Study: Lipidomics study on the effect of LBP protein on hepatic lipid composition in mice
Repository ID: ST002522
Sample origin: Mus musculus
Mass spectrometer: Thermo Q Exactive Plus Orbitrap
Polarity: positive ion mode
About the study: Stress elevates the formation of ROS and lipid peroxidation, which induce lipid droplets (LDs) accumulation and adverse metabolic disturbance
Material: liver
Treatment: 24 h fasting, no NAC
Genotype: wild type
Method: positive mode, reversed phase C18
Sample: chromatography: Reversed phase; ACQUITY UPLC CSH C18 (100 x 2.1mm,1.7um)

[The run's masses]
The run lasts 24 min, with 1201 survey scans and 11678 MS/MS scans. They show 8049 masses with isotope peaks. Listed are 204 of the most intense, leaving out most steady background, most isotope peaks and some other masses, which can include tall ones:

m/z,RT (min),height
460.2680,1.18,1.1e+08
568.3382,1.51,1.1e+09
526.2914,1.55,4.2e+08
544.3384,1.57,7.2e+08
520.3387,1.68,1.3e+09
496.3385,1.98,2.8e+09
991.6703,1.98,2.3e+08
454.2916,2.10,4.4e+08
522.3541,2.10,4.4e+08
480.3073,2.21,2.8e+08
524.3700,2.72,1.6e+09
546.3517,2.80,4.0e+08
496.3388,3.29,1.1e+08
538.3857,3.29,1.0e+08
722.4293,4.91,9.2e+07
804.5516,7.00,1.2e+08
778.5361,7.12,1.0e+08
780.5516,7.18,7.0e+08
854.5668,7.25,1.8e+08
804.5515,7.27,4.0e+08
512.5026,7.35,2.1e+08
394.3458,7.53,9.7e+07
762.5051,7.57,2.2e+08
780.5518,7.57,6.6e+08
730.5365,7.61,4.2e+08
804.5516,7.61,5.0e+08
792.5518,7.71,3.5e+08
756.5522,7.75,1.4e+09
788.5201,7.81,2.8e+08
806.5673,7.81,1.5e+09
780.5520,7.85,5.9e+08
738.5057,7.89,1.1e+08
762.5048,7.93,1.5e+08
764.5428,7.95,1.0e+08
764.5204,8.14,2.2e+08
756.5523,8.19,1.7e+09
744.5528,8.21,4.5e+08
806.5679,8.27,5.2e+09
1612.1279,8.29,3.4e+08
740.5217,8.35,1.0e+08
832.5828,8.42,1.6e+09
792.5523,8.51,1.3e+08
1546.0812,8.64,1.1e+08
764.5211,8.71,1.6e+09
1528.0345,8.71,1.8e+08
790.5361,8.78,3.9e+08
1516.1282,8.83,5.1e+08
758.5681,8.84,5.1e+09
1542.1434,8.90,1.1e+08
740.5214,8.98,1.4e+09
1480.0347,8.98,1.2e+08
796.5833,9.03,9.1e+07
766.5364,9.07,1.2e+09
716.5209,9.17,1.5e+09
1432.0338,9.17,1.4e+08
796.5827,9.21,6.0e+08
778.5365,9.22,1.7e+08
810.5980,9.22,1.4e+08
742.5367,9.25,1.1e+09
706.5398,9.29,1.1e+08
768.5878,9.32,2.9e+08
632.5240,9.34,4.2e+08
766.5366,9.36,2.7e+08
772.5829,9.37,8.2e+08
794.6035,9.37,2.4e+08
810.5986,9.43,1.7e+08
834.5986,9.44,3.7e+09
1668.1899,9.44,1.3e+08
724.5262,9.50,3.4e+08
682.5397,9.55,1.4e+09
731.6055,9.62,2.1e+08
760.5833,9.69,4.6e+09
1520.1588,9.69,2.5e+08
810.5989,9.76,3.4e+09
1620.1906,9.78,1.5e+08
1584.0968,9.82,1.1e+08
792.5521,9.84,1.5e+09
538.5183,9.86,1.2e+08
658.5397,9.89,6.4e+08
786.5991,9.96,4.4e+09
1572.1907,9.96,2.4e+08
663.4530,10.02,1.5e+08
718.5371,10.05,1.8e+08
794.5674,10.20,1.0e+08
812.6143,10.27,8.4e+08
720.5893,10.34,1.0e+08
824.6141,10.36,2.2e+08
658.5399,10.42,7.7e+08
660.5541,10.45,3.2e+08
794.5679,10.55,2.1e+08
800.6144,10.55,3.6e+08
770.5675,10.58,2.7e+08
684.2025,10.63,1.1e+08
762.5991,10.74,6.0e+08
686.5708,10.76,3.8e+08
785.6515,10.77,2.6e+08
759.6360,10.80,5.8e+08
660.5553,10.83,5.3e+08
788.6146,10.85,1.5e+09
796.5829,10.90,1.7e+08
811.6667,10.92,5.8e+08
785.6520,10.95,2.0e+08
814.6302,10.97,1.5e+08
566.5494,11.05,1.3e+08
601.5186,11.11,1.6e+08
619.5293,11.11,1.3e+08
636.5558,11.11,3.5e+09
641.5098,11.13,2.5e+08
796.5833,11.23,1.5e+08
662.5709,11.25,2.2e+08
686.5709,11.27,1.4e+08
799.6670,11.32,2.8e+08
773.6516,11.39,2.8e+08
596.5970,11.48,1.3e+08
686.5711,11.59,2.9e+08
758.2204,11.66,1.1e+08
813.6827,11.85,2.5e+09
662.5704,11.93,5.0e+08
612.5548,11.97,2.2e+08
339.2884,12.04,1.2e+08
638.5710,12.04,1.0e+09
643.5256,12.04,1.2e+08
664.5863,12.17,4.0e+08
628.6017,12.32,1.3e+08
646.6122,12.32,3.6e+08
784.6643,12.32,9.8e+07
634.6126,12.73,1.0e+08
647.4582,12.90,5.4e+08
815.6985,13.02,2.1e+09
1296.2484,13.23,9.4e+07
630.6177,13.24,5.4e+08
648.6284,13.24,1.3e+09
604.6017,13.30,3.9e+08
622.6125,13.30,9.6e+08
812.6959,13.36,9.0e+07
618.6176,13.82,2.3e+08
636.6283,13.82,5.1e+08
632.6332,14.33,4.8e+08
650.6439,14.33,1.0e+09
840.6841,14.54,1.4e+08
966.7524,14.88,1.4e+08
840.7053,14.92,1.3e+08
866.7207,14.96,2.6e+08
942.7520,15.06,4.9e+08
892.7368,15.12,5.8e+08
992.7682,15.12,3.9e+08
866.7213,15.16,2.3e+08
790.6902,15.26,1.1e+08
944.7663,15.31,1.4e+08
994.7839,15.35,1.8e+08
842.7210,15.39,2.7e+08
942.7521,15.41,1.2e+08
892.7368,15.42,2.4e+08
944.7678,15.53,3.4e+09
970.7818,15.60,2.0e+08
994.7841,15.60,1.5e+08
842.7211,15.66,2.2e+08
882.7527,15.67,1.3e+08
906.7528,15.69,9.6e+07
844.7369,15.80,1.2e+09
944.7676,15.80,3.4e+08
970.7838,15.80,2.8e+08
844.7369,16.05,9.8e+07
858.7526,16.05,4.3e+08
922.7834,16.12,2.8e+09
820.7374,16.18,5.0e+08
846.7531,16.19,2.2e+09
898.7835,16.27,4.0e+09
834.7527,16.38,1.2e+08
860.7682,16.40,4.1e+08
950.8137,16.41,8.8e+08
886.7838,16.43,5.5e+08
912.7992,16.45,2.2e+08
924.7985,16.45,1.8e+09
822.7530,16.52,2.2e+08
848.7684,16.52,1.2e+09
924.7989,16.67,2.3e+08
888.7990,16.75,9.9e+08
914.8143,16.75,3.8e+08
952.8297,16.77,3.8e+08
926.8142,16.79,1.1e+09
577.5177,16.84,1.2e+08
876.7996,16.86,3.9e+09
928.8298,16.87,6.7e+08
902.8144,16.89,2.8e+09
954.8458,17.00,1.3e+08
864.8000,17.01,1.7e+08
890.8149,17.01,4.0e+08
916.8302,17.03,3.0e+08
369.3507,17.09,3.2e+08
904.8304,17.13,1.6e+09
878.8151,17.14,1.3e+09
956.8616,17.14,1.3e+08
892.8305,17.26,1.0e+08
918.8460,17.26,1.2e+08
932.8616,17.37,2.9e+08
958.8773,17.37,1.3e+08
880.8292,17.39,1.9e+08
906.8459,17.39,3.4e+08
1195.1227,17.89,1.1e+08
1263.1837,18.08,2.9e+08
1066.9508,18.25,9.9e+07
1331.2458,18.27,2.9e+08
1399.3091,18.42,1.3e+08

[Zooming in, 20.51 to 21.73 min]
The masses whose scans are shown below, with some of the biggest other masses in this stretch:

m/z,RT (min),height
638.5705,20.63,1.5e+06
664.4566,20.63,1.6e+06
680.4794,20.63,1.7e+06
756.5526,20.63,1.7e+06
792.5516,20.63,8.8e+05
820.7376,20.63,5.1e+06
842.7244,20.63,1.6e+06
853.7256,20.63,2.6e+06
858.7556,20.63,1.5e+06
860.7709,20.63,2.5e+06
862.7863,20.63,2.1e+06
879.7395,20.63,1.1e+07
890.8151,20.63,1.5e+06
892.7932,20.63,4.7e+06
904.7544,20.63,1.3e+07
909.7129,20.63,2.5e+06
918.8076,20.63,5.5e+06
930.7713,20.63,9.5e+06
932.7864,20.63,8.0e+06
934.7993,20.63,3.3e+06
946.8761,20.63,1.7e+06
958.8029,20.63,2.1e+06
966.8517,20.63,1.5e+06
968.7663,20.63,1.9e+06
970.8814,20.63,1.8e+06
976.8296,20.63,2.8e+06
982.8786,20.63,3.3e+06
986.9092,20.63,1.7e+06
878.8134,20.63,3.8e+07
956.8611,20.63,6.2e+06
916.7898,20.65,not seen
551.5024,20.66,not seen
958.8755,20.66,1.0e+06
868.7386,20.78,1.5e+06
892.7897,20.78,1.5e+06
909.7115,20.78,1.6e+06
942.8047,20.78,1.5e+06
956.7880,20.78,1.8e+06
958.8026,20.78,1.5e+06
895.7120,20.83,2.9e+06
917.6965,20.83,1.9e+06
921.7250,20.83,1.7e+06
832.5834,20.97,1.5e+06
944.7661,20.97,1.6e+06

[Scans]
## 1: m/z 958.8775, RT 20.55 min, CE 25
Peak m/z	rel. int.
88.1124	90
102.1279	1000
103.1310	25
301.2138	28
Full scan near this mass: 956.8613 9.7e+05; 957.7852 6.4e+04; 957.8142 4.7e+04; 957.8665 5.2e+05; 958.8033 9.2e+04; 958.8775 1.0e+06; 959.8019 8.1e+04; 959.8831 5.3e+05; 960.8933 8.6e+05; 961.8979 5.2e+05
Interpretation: Ion formula probably C61H116NO6+. A better scan would help confirm this.

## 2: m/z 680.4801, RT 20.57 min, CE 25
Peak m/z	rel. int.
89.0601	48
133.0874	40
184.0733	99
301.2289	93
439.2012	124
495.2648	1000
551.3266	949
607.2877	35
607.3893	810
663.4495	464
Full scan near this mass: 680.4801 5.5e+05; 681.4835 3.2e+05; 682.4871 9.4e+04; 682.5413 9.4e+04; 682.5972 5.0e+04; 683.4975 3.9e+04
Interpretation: Likely Tris(2,4-di-tert-butylphenyl)phosphate, CC(C)(C)c1ccc(OP(=O)(Oc2ccc(C(C)(C)C)cc2C(C)(C)C)Oc2ccc(C(C)(C)C)cc2C(C)(C)C)c(C(C)(C)C)c1 or a close isomer (C42H63O4P, [M+NH4]+). Likely class: Organic phosphoric acids and derivatives.
Annotated peaks:
m/z 607.3893 C38H56O4P+ (C4H11N lost)
m/z 495.2648 C30H40O4P+
m/z 184.0733 C5H15NO4P+
Candidates for C42H63O4P [M+NH4]+, with the chance of each:
Tris(2,4-di-tert-butylphenyl)phosphate, CC(C)(C)c1ccc(OP(=O)(Oc2ccc(C(C)(C)C)cc2C(C)(C)C)Oc2ccc(C(C)(C)C)cc2C(C)(C)C)c(C(C)(C)C)c1: 36%
tris(3,5-ditert-butylphenyl) phosphate, CC(C)(C)c1cc(OP(=O)(Oc2cc(C(C)(C)C)cc(C(C)(C)C)c2)Oc2cc(C(C)(C)C)cc(C(C)(C)C)c2)cc(C(C)(C)C)c1: 4%
something else: 60%

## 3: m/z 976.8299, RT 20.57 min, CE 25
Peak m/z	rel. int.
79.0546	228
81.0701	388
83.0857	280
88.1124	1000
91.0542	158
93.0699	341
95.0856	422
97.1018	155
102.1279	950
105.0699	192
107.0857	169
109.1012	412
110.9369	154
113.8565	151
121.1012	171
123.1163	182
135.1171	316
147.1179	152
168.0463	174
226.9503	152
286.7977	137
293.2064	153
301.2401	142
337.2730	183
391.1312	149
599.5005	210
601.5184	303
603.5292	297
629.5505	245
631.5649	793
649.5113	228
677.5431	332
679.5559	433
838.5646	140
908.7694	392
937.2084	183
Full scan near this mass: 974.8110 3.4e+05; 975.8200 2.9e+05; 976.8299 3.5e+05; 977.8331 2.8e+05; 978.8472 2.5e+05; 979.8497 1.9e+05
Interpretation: Ion formula C63H110NO6+; adduct and structure open.
Annotated peaks:
m/z 908.7694 C58H102NO6+ (C5H8 lost)
m/z 679.5559 C44H73NO4+•
m/z 631.5649 C41H75O4+
m/z 629.5505 C41H73O4+
m/z 601.5184 C39H69O4+
m/z 337.2730 C21H37O3+
m/z 301.2401 C20H31NO+•
m/z 147.1179 C11H15+
m/z 135.1171 C10H15+
m/z 123.1163 C9H15+
m/z 121.1012 C9H13+
m/z 109.1012 C8H13+
m/z 107.0857 C8H11+
m/z 105.0699 C8H9+
m/z 97.1018 C7H13+
m/z 95.0856 C7H11+
m/z 93.0699 C7H9+
m/z 91.0542 C7H7+
m/z 83.0857 C6H11+
m/z 81.0701 C6H9+
m/z 79.0546 C6H7+

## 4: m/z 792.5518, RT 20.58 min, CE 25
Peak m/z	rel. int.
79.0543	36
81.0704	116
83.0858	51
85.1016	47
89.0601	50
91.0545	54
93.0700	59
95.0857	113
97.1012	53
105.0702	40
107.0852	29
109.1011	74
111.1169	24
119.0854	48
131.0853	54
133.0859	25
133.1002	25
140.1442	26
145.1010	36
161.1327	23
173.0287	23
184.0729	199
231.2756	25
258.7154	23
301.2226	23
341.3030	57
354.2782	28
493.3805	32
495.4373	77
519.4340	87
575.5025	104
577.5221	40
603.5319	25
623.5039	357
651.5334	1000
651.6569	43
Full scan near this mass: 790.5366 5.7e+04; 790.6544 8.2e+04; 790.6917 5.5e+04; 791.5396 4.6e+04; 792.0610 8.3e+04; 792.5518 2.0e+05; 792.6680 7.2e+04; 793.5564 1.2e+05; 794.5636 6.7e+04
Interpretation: Ion formula C45H79NO8P+; adduct and structure open.

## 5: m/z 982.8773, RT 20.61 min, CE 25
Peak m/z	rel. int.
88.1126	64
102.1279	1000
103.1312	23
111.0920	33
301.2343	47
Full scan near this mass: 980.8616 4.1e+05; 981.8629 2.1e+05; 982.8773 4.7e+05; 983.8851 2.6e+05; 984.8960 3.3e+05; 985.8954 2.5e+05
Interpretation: Ion formula probably C63H116NO6+. A better scan would help confirm this.

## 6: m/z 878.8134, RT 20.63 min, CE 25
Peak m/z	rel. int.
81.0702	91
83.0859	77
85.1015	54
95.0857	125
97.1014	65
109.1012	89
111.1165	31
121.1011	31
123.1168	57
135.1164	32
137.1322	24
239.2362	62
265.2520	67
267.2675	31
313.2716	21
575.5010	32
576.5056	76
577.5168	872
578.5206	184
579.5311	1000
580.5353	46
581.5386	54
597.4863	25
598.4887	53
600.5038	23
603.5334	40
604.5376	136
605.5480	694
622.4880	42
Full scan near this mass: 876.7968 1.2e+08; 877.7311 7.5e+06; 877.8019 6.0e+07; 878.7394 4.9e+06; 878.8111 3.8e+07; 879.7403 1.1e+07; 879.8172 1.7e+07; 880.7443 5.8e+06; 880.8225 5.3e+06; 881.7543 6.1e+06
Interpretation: Ion formula C55H108NO6+; adduct and structure open. A better scan would help confirm this.

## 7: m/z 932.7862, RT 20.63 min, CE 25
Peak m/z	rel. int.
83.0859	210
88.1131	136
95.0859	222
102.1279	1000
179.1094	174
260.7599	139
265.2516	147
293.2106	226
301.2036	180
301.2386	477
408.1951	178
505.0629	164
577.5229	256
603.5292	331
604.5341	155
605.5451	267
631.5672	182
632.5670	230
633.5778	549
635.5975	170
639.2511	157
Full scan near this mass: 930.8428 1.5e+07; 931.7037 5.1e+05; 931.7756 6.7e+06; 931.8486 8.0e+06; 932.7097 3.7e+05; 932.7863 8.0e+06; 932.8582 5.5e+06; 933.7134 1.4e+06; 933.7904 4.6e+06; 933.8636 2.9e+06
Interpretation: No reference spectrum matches. Formula: undetermined. By mass alone: 102.1279 C6H16N+, 95.0859 C7H11+, 83.0859 C6H11+.

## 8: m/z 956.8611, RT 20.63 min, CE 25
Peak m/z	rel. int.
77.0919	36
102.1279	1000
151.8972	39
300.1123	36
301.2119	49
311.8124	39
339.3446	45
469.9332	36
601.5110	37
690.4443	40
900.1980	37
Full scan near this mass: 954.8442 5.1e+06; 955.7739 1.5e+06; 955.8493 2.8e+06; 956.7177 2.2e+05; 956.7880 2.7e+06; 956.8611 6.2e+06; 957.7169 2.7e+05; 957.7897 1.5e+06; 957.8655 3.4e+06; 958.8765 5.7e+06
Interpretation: Ion formula probably C61H114NO6+. Likely class: Glycerolipids.

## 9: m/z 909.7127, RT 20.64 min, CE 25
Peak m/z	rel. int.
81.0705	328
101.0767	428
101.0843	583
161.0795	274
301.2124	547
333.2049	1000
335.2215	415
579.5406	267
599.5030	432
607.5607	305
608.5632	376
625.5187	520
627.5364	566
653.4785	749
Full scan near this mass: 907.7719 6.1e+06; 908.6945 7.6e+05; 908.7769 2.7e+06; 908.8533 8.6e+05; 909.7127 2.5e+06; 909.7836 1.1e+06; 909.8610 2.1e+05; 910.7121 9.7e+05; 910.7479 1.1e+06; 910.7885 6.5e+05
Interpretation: Ion formula probably C55H98NaO8+.
Annotated peaks:
m/z 653.4785 C39H66NaO6+
m/z 627.5364 C41H71O4+
m/z 335.2215 C20H31O4+
m/z 333.2049 C18H30NaO4+
m/z 81.0705 C6H9+

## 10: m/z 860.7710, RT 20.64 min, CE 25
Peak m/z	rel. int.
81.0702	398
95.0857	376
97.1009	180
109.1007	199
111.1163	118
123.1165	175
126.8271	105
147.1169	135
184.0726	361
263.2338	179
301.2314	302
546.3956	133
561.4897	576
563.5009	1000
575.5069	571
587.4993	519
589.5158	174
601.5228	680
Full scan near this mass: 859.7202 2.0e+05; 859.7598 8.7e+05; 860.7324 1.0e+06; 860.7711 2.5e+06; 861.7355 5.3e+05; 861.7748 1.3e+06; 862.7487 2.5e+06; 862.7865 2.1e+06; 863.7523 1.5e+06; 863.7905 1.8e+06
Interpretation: Level 3: TG 51:3 | C54H98O6 | [M+NH4]+.
Annotated peaks:
m/z 601.5228 C39H69O4+
m/z 575.5069 C37H67O4+
m/z 561.4897 C36H65O4+
m/z 147.1169 C11H15+
m/z 123.1165 C9H15+
m/z 111.1163 C8H15+
m/z 109.1007 C8H13+
m/z 97.1009 C7H13+
m/z 95.0857 C7H11+
m/z 81.0702 C6H9+

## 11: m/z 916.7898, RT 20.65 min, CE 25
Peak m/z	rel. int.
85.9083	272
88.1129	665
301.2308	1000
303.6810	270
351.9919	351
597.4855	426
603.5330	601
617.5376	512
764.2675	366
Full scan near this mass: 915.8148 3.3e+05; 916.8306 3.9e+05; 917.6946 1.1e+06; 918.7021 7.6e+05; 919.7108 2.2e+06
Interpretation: Ion formula probably C57H106NO7+. A better scan would help confirm this. Some main peaks are unassigned, so the spectrum may be mixed.

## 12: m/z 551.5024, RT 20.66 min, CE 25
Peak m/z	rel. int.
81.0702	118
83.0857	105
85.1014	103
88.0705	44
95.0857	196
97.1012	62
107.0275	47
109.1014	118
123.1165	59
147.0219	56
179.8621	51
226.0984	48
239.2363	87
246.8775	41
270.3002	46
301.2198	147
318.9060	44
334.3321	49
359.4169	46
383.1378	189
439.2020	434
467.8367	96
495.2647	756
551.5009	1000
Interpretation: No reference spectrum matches. Formula: undetermined. By mass alone: 123.1165 C9H15+, 109.1014 C8H13+, 97.1012 C7H13+, 95.0857 C7H11+, 85.1014 C6H13+, 83.0857 C6H11+, 81.0702 C6H9+.

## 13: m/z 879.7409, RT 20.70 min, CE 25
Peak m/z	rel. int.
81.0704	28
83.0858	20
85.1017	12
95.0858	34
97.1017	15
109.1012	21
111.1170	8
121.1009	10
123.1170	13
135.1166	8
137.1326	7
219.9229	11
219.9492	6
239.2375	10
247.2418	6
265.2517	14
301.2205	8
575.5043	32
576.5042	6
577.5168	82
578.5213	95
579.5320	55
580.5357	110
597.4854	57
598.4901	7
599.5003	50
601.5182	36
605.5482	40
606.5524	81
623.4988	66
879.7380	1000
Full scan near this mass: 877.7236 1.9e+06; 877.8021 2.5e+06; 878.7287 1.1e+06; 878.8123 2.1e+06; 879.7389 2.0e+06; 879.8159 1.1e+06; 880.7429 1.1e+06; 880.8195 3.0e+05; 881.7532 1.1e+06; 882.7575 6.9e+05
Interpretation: Ion formula C55H100NaO6+; adduct and structure open. Likely class: Glycerolipids. A better scan would help confirm this.
Annotated peaks:
m/z 879.7380 C55H100NaO6+ (precursor)
m/z 605.5482 C37H74NaO4+
m/z 599.5003 C37H68NaO4+
m/z 597.4854 C37H66NaO4+
m/z 579.5320 C35H72NaO4+
m/z 577.5168 C35H70NaO4+
m/z 265.2517 C16H34NaO+
m/z 247.2418 C18H31+
m/z 239.2375 C16H31O+
m/z 137.1326 C10H17+
m/z 135.1166 C10H15+
m/z 123.1170 C9H15+
m/z 121.1009 C9H13+
m/z 111.1170 C8H15+
m/z 109.1012 C8H13+
m/z 97.1017 C7H13+
m/z 95.0858 C7H11+
m/z 85.1017 C6H13+
m/z 83.0858 C6H11+
m/z 81.0704 C6H9+

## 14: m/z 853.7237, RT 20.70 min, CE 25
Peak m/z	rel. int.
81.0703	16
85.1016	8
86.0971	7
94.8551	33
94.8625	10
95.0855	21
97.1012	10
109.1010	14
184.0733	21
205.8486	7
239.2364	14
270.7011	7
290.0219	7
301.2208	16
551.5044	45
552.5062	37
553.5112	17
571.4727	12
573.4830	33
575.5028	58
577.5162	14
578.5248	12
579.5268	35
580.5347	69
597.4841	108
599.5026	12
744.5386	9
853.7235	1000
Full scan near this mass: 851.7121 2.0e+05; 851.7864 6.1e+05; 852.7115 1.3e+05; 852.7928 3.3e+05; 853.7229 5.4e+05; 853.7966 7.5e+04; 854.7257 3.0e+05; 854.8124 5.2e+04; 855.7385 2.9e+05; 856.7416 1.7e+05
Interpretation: Ion formula probably C53H98NaO6+.
Annotated peaks:
m/z 853.7235 C53H98NaO6+ (precursor)
m/z 597.4841 C37H66NaO4+
m/z 577.5162 C35H70NaO4+
m/z 239.2364 C16H31O+
m/z 109.1010 C8H13+
m/z 97.1012 C7H13+
m/z 95.0855 C7H11+
m/z 85.1016 C6H13+
m/z 81.0703 C6H9+

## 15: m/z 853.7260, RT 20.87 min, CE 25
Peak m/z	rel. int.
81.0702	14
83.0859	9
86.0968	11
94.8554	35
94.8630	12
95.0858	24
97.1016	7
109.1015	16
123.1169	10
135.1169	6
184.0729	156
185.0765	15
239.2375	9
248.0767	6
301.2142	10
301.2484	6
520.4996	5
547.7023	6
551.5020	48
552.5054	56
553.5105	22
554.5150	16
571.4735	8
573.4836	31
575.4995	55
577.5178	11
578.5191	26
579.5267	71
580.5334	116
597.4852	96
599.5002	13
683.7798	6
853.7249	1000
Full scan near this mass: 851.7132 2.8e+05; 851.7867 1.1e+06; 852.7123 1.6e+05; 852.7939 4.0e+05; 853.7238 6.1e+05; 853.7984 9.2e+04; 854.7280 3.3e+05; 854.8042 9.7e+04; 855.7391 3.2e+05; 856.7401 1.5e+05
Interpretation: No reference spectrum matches. Formula: undetermined. By mass alone: 123.1169 C9H15+, 109.1015 C8H13+, 95.0858 C7H11+, 86.0968 C5H12N+, 83.0859 C6H11+, 81.0702 C6H9+.

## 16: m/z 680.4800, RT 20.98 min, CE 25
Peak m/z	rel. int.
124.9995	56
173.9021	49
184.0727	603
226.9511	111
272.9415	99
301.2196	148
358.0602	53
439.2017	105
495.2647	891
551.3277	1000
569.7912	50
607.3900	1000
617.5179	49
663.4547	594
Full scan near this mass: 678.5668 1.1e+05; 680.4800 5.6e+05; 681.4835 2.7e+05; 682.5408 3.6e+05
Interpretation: Ion formula C42H67NO4P+; adduct and structure open. Likely class: Organic phosphoric acids and derivatives.
Annotated peaks:
m/z 663.4547 C42H64O4P+ (NH3 lost)
m/z 607.3900 C38H56O4P+ (C4H11N lost)
m/z 551.3277 C34H48O4P+
m/z 495.2647 C30H40O4P+
m/z 184.0727 C5H15NO4P+
m/z 124.9995 C2H6O4P+

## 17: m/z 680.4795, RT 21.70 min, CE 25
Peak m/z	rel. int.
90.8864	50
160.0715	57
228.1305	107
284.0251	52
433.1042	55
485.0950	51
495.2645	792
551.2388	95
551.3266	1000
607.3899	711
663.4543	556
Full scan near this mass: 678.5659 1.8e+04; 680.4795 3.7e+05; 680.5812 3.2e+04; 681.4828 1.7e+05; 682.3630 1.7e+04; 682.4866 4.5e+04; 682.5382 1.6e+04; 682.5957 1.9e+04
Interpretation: Ion formula C42H67NO4P+; adduct and structure open. Likely class: Organic phosphoric acids and derivatives.
Annotated peaks:
m/z 663.4543 C42H64O4P+ (NH3 lost)
m/z 607.3899 C38H56O4P+ (C4H11N lost)
m/z 495.2645 C30H40O4P+

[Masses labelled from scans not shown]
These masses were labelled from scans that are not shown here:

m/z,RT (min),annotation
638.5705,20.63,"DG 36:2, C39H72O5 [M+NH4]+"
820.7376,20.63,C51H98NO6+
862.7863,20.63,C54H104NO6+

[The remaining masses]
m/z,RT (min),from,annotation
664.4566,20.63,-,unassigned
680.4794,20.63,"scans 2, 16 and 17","likely Tris(2,4-di-tert-butylphenyl)phosphate or an isomer, C42H63O4P [M+NH4]+, usually a lab contaminant"
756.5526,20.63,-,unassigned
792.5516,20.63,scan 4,probably C45H79NO8P+
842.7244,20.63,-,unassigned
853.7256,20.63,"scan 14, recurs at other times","tentatively C53H98NaO6+ (perhaps background, or a peak's tail)"
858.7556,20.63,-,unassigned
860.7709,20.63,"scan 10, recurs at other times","TG 51:3, C54H98O6 [M+NH4]+ (perhaps background, or a peak's tail)"
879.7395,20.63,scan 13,probably C55H100NaO6+
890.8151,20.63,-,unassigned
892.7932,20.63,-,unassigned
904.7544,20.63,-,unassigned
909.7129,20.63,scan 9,tentatively C55H98NaO8+
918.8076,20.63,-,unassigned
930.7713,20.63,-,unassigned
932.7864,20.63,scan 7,unassigned
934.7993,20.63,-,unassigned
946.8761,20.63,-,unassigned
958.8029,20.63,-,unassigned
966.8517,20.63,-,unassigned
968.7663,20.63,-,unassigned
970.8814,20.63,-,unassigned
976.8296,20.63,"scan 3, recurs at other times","C63H110NO6+ (perhaps background, or a peak's tail)"
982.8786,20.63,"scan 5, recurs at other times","tentatively C63H116NO6+ (perhaps background, or a peak's tail)"
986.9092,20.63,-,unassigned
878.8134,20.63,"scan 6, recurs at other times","probably C55H108NO6+ (perhaps background, or a peak's tail)"
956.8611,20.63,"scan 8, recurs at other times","tentatively C61H114NO6+ (perhaps background, or a peak's tail)"
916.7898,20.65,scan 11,"tentatively C57H106NO7+ (the spectrum may be mixed) (not in the survey scan, so doubtful)"
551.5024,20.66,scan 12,unassigned
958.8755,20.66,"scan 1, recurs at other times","tentatively C61H116NO6+ (perhaps background, or a peak's tail)"
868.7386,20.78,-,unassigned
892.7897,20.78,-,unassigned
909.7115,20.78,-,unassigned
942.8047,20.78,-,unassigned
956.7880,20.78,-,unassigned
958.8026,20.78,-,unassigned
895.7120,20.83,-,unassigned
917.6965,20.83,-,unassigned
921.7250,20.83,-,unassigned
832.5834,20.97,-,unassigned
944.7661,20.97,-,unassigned